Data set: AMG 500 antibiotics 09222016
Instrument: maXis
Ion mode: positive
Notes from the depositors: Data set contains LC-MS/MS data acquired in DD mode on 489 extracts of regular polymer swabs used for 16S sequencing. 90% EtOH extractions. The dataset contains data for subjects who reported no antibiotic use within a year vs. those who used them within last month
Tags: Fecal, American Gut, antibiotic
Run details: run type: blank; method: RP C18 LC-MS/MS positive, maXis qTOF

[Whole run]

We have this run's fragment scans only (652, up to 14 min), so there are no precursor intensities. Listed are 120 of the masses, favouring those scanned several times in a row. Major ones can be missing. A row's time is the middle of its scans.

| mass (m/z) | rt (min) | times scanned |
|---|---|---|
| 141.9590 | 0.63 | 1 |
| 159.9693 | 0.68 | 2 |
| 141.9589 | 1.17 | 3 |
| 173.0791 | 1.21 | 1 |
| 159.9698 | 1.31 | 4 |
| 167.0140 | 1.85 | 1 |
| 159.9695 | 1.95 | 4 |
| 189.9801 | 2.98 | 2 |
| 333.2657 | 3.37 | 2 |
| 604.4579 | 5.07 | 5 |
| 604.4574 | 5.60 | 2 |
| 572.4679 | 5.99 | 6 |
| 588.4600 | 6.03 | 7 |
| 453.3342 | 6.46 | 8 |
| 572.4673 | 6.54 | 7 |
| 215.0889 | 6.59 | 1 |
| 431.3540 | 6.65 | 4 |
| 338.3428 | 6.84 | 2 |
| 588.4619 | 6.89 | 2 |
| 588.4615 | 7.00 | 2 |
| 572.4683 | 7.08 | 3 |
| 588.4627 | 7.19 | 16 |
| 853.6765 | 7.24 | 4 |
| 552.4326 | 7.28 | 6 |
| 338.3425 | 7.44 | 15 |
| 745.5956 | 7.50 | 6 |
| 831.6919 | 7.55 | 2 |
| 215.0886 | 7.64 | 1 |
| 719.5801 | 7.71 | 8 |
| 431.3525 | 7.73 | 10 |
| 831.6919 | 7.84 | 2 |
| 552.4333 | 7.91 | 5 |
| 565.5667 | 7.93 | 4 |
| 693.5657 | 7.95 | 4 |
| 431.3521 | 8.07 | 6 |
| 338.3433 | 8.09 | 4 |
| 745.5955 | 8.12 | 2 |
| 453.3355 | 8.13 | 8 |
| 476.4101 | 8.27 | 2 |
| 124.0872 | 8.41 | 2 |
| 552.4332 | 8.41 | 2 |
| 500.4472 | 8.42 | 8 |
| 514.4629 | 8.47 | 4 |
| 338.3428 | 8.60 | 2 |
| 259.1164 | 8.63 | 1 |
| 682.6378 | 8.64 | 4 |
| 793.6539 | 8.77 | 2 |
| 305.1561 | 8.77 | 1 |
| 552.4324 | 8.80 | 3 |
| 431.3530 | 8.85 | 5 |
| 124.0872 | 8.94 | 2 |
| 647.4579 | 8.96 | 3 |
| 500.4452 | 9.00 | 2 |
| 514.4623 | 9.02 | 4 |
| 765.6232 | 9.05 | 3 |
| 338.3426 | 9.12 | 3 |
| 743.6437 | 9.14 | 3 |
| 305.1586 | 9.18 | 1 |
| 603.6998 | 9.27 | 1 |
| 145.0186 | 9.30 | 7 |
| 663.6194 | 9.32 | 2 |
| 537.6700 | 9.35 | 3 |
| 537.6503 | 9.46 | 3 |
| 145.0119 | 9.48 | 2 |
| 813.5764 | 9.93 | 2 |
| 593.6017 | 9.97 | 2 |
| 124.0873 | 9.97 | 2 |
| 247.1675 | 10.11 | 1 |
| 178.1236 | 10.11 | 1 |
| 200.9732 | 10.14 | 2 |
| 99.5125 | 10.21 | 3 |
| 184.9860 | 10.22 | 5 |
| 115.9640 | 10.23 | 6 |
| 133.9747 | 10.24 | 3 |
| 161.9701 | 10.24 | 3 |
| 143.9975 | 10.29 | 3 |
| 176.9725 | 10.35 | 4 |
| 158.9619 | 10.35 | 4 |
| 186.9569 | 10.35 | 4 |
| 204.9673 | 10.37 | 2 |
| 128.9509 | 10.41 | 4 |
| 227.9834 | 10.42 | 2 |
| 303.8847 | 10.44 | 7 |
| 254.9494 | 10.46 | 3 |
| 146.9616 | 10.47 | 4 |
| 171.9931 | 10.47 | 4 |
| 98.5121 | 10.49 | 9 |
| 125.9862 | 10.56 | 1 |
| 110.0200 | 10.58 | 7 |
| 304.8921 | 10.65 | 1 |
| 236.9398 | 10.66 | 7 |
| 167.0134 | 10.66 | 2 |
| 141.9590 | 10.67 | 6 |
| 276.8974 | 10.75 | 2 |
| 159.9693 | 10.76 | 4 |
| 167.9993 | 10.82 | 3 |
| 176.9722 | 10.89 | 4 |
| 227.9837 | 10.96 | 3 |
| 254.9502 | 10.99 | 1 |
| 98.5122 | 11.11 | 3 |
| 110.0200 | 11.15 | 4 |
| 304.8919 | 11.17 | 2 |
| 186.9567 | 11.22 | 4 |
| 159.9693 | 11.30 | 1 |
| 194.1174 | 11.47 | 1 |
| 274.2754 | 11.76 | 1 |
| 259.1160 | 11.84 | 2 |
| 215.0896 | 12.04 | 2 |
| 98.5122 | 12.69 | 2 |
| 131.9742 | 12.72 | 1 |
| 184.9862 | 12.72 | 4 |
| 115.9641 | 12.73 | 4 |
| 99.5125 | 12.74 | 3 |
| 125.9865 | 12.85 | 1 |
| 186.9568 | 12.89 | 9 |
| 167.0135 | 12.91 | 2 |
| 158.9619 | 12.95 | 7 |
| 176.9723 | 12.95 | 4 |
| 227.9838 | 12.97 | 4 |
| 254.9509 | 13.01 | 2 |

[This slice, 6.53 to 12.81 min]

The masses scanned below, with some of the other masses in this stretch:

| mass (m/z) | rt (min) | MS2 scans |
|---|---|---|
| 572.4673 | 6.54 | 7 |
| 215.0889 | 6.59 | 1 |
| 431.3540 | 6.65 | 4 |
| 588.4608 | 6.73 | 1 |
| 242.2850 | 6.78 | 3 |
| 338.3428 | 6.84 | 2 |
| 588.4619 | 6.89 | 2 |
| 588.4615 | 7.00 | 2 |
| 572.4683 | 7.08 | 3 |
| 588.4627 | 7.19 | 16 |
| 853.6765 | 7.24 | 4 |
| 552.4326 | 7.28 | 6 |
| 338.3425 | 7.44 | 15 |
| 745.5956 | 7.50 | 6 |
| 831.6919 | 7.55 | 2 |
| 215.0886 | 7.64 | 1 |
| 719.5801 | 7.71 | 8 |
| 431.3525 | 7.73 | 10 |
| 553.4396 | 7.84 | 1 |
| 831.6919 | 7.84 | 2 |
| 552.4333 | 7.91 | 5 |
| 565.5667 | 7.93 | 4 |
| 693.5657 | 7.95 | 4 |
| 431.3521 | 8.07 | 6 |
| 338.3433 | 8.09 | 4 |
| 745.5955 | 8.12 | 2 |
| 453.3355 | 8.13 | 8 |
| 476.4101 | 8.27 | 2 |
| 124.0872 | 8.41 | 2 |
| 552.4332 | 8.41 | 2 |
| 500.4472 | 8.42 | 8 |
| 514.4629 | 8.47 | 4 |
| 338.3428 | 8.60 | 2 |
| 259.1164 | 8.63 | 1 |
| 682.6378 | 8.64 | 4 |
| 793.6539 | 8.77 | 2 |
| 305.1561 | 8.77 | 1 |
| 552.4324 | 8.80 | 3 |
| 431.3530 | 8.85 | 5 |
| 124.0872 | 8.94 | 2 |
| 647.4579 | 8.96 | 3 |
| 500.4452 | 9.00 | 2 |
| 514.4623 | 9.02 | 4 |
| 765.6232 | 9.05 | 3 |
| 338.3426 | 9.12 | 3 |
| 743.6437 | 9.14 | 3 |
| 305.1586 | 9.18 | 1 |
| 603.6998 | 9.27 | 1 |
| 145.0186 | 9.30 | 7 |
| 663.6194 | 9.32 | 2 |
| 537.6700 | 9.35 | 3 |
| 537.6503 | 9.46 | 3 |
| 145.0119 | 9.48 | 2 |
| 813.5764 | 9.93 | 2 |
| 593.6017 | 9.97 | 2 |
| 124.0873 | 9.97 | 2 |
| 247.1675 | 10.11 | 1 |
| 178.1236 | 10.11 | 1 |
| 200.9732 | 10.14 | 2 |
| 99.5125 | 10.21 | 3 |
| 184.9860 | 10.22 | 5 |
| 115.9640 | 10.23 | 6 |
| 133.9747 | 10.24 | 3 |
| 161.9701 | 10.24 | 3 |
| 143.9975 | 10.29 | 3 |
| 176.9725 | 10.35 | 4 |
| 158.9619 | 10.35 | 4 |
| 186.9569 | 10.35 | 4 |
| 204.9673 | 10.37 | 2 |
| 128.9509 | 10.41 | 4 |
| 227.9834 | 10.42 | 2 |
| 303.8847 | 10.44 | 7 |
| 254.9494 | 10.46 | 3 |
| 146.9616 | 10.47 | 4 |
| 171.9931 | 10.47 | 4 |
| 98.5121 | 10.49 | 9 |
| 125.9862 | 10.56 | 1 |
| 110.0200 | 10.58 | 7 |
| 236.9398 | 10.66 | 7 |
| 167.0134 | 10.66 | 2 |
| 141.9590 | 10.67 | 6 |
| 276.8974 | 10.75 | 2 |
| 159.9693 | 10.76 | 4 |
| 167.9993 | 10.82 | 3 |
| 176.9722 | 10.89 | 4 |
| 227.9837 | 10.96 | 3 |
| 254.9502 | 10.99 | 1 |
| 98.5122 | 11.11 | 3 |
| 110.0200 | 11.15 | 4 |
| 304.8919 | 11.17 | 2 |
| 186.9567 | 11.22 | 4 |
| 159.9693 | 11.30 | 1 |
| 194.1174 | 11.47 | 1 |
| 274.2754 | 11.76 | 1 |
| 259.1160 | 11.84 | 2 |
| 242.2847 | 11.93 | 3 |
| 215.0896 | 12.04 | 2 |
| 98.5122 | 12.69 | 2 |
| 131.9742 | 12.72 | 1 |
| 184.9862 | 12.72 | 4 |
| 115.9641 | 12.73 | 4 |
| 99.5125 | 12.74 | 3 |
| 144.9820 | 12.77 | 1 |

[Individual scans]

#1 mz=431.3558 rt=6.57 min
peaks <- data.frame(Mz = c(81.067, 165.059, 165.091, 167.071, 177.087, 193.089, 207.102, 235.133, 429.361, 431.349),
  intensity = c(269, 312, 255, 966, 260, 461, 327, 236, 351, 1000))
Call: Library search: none. No confident formula.

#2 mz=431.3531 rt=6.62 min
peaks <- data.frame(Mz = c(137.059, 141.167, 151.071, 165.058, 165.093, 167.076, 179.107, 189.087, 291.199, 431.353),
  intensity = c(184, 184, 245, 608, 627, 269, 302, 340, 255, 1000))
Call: Ion formula probably C28H47O3+. A better scan would help confirm this. Some main peaks are unassigned, so the spectrum may be mixed.

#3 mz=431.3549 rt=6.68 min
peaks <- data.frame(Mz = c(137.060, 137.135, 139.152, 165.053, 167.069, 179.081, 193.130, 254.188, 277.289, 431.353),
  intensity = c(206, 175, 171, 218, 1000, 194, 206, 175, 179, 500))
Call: Ion formula probably C28H47O3+. A better scan would help confirm this.

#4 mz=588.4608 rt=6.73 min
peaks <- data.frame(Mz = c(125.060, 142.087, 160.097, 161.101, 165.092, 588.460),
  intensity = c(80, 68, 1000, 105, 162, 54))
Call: Ion formula probably C36H62NO5+.
Peak formulas, by exact mass: m/z 125.060 C7H9O2+ | m/z 142.087 C7H12NO2+ | m/z 160.097 C7H14NO3+ | m/z 165.092 C10H13O2+ | m/z 588.460 precursor

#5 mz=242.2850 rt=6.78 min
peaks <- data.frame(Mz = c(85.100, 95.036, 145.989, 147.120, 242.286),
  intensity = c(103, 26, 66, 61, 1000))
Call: Composition C16H36N+; not identified further. A better scan would help confirm this.

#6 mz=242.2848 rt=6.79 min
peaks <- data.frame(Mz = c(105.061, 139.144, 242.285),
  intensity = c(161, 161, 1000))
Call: Ion formula probably C16H36N+. A better scan would help confirm this.

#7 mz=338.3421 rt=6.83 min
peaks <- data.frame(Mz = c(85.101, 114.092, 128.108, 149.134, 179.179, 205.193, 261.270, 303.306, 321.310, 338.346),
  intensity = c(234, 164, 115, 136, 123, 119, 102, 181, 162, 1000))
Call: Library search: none. Formula candidates: C22H44NO+ 0.46. Mass differences fit H2O + NH3 to 303.306.

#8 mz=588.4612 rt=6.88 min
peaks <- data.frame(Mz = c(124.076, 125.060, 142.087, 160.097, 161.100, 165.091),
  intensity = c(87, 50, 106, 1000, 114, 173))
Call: Ion formula probably C36H62NO5+.
Peak formulas, by exact mass: m/z 124.076 C7H10NO+ | m/z 125.060 C7H9O2+ | m/z 142.087 C7H12NO2+ | m/z 160.097 C7H14NO3+ | m/z 165.091 C10H13O2+

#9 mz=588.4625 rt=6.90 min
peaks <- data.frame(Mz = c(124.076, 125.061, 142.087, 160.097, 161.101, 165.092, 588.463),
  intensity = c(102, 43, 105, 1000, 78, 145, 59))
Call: Ion formula probably C36H62NO5+.
Peak formulas, by exact mass: m/z 124.076 C7H10NO+ | m/z 160.097 C7H14NO3+ | m/z 165.092 C10H13O2+ | m/z 588.463 precursor

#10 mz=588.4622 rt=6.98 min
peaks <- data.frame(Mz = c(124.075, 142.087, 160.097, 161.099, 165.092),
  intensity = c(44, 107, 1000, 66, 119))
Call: Ion formula probably C36H62NO5+.
Peak formulas, by exact mass: m/z 124.075 C7H10NO+ | m/z 142.087 C7H12NO2+ | m/z 160.097 C7H14NO3+

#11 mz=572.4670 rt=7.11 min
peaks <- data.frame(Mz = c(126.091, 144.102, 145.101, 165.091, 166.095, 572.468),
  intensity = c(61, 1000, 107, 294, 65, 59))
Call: Ion formula probably C36H62NO4+.
Peak formulas, by exact mass: m/z 126.091 C7H12NO+ | m/z 144.102 C7H14NO2+ | m/z 145.101 C11H13+ | m/z 165.091 C10H13O2+ | m/z 572.468 precursor

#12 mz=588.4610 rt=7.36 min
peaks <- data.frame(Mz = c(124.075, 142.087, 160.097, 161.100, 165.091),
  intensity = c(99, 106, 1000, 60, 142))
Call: Ion formula probably C36H62NO5+.
Peak formulas, by exact mass: m/z 124.075 C7H10NO+ | m/z 142.087 C7H12NO2+ | m/z 160.097 C7H14NO3+ | m/z 165.091 C10H13O2+

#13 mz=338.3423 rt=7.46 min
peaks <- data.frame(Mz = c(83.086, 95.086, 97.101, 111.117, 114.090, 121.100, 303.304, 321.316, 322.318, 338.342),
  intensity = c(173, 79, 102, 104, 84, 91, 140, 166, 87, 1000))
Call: A weak lead: FA 22:1 amide, C22H43NO, [M+H]+.
Peak formulas, by exact mass: m/z 83.086 C6H11+ | m/z 95.086 C7H11+ | m/z 97.101 C7H13+ | m/z 111.117 C8H15+ | m/z 114.090 C6H12NO+ | m/z 121.100 C9H13+ | m/z 303.304 C22H39+ | m/z 321.316 C22H41O+ | m/z 338.342 precursor

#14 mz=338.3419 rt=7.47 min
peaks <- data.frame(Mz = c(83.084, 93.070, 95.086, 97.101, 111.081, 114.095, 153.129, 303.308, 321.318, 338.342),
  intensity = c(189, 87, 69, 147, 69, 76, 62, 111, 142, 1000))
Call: Probably FA 22:1 amide, C22H43NO, as [M+H]+.

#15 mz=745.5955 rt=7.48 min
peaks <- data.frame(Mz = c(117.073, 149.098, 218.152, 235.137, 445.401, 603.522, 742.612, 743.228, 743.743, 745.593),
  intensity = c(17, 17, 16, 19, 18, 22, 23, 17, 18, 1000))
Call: Ion formula probably C44H82NaO7+. Another ion of the same compound would help confirm this.

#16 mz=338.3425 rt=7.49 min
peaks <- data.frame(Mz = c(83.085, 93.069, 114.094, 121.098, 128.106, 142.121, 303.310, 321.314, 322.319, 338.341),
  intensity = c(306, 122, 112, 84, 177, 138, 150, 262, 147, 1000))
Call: A weak lead: FA 22:1 amide, C22H43NO, [M+H]+.

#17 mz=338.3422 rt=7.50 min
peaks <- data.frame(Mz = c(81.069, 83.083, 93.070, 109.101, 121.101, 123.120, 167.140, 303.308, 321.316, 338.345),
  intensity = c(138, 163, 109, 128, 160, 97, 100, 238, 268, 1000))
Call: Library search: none. No confident formula. Mass differences fit NH3 to 321.316.

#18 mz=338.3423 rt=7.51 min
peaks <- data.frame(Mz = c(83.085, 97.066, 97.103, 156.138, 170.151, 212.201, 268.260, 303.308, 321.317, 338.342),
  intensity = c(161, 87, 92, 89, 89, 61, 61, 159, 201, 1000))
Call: Ion formula probably C22H44NO+. A better scan would help confirm this.

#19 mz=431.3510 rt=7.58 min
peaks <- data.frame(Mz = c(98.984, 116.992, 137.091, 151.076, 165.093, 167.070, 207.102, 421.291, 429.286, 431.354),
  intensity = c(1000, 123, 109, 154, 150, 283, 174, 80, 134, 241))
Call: Ion formula probably C28H47O3+. A better scan would help confirm this. Some main peaks are unassigned, so the spectrum may be mixed.

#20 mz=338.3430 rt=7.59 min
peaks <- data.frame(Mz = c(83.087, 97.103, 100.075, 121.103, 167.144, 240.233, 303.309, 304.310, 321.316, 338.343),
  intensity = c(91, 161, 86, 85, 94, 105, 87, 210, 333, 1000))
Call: Probably FA 22:1 amide, C22H43NO, as [M+H]+.

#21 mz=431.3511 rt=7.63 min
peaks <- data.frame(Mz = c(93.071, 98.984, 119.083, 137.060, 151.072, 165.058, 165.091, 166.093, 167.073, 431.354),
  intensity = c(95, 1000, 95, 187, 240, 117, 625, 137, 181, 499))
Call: Ion formula probably C28H47O3+. A better scan would help confirm this. Some main peaks are unassigned, so the spectrum may be mixed.

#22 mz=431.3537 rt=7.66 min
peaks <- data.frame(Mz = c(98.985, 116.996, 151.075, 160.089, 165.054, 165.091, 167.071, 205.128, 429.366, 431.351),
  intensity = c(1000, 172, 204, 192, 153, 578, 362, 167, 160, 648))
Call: Ion formula probably C28H47O3+. A better scan would help confirm this.

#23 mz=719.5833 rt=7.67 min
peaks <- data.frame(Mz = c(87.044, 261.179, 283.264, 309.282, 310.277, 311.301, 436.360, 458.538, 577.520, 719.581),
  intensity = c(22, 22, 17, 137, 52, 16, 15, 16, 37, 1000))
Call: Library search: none. No confident formula.

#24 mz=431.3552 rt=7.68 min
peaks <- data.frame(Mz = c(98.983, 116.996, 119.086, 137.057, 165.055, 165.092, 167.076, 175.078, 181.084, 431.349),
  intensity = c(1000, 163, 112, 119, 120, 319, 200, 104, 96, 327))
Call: Ion formula probably C28H47O3+. A better scan would help confirm this. Some main peaks are unassigned, so the spectrum may be mixed.

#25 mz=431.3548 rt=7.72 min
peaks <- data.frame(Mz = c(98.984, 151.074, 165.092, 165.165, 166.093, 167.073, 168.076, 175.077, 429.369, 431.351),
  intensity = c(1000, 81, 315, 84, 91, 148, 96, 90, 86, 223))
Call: Ion formula probably C28H47O3+. A better scan would help confirm this. Some main peaks are unassigned, so the spectrum may be mixed.

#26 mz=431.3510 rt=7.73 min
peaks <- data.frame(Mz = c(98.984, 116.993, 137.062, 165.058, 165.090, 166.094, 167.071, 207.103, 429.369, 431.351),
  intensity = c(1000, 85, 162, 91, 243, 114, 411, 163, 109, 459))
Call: Ion formula probably C28H47O3+. Some main peaks are unassigned, so the spectrum may be mixed.

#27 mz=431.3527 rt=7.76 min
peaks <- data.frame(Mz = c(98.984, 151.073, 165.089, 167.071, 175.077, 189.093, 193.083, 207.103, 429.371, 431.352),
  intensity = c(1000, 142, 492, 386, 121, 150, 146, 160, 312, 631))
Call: Ion formula probably C28H47O3+. A better scan would help confirm this.

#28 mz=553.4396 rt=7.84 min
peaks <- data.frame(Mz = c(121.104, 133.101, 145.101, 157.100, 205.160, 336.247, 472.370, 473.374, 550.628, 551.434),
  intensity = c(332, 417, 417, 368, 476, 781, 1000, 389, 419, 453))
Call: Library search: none. No confident formula.

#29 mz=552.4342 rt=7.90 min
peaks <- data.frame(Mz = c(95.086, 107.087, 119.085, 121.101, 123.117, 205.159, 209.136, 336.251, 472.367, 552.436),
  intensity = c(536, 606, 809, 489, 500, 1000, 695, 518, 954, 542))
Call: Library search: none. No confident formula.

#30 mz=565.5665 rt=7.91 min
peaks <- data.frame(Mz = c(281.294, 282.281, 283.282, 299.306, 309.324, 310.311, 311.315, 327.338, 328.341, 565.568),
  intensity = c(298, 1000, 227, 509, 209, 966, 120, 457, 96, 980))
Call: Composition C36H73N2O2+; not identified further. Likely class: Fatty Acyls. A better scan would help confirm this.
Peak formulas, by exact mass: m/z 281.294 C18H37N2+ | m/z 299.306 C18H39N2O+ | m/z 309.324 C20H41N2+ | m/z 310.311 C20H40NO+ | m/z 327.338 C20H43N2O+ | m/z 565.568 precursor

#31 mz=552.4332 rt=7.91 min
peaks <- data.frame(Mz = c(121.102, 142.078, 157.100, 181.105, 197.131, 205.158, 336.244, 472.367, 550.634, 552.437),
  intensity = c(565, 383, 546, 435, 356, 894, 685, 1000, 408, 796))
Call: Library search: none. No confident formula.

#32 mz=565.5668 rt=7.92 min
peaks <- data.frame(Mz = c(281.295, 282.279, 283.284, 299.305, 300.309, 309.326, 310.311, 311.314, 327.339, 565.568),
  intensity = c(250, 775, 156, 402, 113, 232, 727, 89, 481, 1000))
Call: Likely N-[2-(hexadecanoylamino)ethyl]octadecanamide, CCCCCCCCCCCCCCCCCC(=O)NCCNC(=O)CCCCCCCCCCCCCCC or a close isomer (C36H72N2O2, [M+H]+).
Peak formulas, by exact mass: m/z 281.295 C18H37N2+ | m/z 282.279 C18H36NO+ | m/z 299.305 C18H39N2O+ | m/z 309.326 C20H41N2+ | m/z 310.311 C20H40NO+ | m/z 565.568 precursor

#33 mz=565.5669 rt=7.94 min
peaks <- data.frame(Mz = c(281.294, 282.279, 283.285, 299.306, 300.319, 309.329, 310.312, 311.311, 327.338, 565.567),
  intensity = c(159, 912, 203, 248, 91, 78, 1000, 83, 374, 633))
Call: Composition C36H73N2O2+; not identified further. A better scan would help confirm this.
Peak formulas, by exact mass: m/z 281.294 C18H37N2+ | m/z 282.279 C18H36NO+ | m/z 299.306 C18H39N2O+ | m/z 327.338 C20H43N2O+ | m/z 565.567 precursor

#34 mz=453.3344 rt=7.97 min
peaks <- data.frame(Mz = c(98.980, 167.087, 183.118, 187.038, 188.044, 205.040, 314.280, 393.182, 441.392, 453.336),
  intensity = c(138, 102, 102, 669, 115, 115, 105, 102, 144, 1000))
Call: Ion formula probably C30H45O3+. A better scan would help confirm this.

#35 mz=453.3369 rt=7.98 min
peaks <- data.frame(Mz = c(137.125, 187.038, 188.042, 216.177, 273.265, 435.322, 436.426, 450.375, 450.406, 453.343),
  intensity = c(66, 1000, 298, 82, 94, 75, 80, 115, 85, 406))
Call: Ion formula probably C30H45O3+.
Peak formulas, by exact mass: m/z 187.038 C11H7O3+

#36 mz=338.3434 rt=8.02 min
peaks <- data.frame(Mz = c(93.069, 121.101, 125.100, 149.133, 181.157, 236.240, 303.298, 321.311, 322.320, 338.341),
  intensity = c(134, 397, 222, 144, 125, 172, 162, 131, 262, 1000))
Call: Composition C22H44NO+; not identified further. A better scan would help confirm this.

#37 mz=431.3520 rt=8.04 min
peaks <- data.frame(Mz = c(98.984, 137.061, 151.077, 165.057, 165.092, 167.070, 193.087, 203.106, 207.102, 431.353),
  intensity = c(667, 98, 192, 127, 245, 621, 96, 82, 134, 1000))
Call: Ion formula probably C28H47O3+. A better scan would help confirm this.

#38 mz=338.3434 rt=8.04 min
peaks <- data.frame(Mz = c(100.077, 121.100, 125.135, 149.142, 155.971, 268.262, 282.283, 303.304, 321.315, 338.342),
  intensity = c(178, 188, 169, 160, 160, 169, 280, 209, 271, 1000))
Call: Ion formula probably C22H44NO+. A better scan would help confirm this.

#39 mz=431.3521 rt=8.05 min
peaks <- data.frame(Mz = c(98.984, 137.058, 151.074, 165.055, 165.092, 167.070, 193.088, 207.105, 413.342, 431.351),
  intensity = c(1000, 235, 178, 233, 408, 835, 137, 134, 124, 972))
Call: Ion formula probably C28H47O3+. A better scan would help confirm this.

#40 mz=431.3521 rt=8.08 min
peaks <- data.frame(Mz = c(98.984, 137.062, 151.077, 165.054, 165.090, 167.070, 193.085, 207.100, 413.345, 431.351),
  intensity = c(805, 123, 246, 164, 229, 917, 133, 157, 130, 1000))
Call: Composition C28H47O3+; not identified further. A better scan would help confirm this.

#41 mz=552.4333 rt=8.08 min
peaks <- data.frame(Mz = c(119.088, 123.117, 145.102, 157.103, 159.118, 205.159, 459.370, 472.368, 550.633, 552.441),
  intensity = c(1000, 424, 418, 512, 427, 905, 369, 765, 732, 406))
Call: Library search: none. No confident formula.

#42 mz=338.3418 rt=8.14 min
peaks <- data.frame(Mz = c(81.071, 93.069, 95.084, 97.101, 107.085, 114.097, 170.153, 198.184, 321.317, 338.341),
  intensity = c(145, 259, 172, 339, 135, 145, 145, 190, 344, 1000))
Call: Probably FA 22:1 amide, C22H43NO, as [M+H]+.

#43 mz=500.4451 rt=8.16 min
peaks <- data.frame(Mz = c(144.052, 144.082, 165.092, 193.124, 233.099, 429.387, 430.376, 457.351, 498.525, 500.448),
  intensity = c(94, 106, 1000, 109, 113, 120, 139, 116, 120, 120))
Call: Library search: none. No confident formula.

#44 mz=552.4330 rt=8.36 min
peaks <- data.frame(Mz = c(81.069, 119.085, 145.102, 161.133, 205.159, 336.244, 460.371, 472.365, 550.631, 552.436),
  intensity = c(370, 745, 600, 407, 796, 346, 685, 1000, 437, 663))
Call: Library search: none. No confident formula.

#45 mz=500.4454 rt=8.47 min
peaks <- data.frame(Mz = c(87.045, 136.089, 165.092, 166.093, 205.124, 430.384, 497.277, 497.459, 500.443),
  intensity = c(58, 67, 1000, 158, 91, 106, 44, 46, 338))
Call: Ion formula probably C33H58NO2+. A better scan would help confirm this.
Peak formulas, by exact mass: m/z 87.045 C4H7O2+ | m/z 165.092 C10H13O2+ | m/z 500.443 precursor

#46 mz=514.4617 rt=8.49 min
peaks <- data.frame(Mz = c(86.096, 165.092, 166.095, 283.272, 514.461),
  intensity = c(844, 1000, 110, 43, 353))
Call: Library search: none. Formula candidates: C34H60NO2+ 0.71. If right, neutral C34H59NO2, [M+H]+. Under C34H60NO2+: assigned product ions: 165.092 C10H13O2+, 86.096 C5H12N+.

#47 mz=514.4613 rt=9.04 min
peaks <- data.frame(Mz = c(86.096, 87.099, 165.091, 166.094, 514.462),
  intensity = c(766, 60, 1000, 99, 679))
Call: Tentatively Cc1c(C)c2c(c(CN3CCCCC3)c1O)CCC(C)(CCCC(C)CCCC(C)CCCC(C)C)O2 or a related isomer (C34H59NO2, [M+H]+).
Peak formulas, by exact mass: m/z 86.096 C5H12N+ | m/z 165.091 C10H13O2+ | m/z 514.462 precursor
Structure candidates for C34H59NO2 [M+H]+, most likely first: 0.27 Cc1c(C)c2c(c(CN3CCCCC3)c1O)CCC(C)(CCCC(C)CCCC(C)CCCC(C)C)O2 | 0.16 Cc1c(C)c2c(c(CNC3CCCC3)c1O)CCC(C)(CCCC(C)CCCC(C)CCCC(C)C)O2 | 0.04 Cc1c(C)c2c(c(C)c1O)CCC(C)(CCCC(C)CCCC(C)CCCC(C)CN1CCCCC1)O2 (in silico) | 0.53 none of these

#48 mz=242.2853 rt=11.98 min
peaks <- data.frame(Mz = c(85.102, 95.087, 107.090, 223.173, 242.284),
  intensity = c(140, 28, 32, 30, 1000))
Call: Composition C16H36N+; not identified further. Likely class: Organonitrogen compounds.
Peak formulas, by exact mass: m/z 85.102 C6H13+ | m/z 242.284 precursor

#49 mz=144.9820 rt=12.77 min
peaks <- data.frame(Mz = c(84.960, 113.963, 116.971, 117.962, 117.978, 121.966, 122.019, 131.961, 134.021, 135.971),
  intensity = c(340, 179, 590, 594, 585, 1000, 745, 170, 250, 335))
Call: Reads as inorganic or metal-containing ion. A better scan would help confirm this.

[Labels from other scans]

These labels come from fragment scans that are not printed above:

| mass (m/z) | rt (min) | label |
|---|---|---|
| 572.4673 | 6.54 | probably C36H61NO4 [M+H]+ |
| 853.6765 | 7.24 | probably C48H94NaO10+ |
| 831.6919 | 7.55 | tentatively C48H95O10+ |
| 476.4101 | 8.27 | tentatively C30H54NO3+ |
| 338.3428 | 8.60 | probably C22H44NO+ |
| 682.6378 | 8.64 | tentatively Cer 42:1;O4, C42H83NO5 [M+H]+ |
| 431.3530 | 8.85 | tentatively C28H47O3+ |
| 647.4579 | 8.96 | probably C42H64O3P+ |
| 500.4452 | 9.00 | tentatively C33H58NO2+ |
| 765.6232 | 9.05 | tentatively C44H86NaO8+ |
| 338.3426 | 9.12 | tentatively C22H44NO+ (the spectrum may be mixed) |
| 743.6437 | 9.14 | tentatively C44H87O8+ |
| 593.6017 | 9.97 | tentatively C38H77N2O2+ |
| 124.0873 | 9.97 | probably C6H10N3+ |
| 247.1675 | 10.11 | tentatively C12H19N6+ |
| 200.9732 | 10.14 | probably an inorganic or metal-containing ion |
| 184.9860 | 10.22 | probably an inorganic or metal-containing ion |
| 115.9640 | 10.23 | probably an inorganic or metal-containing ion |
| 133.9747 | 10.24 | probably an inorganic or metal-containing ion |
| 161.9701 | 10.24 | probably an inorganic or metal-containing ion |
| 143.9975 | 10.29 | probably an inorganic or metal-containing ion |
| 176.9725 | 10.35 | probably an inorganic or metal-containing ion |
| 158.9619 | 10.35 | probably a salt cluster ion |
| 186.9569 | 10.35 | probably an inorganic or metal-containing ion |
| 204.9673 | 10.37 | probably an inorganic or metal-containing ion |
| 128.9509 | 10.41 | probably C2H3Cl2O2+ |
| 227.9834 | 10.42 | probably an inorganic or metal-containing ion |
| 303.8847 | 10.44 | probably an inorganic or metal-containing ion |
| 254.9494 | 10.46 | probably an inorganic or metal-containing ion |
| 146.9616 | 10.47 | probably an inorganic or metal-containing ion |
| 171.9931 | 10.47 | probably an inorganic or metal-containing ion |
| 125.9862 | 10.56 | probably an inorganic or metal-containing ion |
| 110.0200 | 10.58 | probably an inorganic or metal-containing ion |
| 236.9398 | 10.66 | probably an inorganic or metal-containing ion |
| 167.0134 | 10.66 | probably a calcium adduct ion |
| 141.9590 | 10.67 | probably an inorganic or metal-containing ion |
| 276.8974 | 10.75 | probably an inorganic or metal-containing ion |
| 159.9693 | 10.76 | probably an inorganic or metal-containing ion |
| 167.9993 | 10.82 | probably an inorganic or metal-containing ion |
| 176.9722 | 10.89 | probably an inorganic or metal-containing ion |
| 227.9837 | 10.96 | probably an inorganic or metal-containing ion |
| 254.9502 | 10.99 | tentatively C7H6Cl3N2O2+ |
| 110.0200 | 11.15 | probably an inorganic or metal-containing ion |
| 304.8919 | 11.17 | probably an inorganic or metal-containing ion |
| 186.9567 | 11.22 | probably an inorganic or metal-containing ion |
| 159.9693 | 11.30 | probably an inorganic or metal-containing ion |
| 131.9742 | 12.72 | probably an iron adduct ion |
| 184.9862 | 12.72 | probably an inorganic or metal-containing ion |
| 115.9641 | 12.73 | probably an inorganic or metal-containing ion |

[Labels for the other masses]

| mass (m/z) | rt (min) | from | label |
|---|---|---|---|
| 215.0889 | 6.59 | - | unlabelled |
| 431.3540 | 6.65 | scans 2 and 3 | tentatively C28H47O3+ (the spectrum may be mixed) |
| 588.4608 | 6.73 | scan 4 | tentatively C36H62NO5+ |
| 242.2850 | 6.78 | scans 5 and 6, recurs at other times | probably C16H36N+ (perhaps background, or a peak's tail) |
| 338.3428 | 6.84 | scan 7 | unlabelled |
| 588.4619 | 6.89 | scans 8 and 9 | tentatively C36H62NO5+ |
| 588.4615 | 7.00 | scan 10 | tentatively C36H62NO5+ |
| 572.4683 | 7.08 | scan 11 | tentatively C36H62NO4+ |
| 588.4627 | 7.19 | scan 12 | tentatively C36H62NO5+ |
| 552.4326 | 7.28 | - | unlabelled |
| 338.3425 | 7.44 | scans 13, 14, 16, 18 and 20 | likely FA 22:1 amide, C22H43NO [M+H]+, usually a lab contaminant |
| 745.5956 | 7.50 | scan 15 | tentatively C44H82NaO7+ |
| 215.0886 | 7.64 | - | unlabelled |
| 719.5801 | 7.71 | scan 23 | unlabelled |
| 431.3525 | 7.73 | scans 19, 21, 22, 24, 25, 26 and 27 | tentatively C28H47O3+ (the spectrum may be mixed) |
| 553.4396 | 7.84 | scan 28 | unlabelled |
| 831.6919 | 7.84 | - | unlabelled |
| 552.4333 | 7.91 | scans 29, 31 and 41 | unlabelled |
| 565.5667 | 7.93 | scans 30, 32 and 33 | likely N-[2-(hexadecanoylamino)ethyl]octadecanamide or an isomer, C36H72N2O2 [M+H]+, usually a lab contaminant |
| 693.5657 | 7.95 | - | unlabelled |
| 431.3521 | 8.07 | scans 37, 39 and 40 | tentatively C28H47O3+ |
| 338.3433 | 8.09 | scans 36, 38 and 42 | likely FA 22:1 amide, C22H43NO [M+H]+, usually a lab contaminant |
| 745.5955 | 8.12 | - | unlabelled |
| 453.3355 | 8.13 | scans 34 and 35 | tentatively C30H45O3+ |
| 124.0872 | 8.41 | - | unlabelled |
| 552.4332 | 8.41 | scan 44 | unlabelled |
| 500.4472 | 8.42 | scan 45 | tentatively C33H58NO2+ |
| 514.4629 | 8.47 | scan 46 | unlabelled |
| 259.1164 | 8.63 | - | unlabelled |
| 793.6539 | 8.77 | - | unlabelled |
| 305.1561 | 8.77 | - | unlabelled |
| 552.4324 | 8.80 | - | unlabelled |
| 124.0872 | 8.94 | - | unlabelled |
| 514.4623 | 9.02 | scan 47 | tentatively Cc1c(C)c2c(c(CN3CCCCC3)c1O)CCC(C)(CCCC(C)CCCC(C)CCCC(C)C)O2 or an isomer, C34H59NO2 [M+H]+ |
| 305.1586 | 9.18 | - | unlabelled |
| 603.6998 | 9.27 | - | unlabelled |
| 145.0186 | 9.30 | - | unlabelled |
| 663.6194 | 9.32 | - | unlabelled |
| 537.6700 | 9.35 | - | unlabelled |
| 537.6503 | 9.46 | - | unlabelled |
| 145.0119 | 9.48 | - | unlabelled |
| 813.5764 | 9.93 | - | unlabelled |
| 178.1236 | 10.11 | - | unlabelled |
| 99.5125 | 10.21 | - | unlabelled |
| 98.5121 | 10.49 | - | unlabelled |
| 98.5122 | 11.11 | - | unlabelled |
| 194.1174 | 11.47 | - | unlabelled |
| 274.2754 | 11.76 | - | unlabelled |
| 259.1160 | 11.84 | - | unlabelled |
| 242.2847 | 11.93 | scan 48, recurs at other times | C16H36N+ (perhaps background, or a peak's tail) |
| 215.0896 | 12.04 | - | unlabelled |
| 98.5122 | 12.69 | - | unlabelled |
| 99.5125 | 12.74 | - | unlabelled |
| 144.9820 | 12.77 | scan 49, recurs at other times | probably an inorganic or metal-containing ion (perhaps background, or a peak's tail) |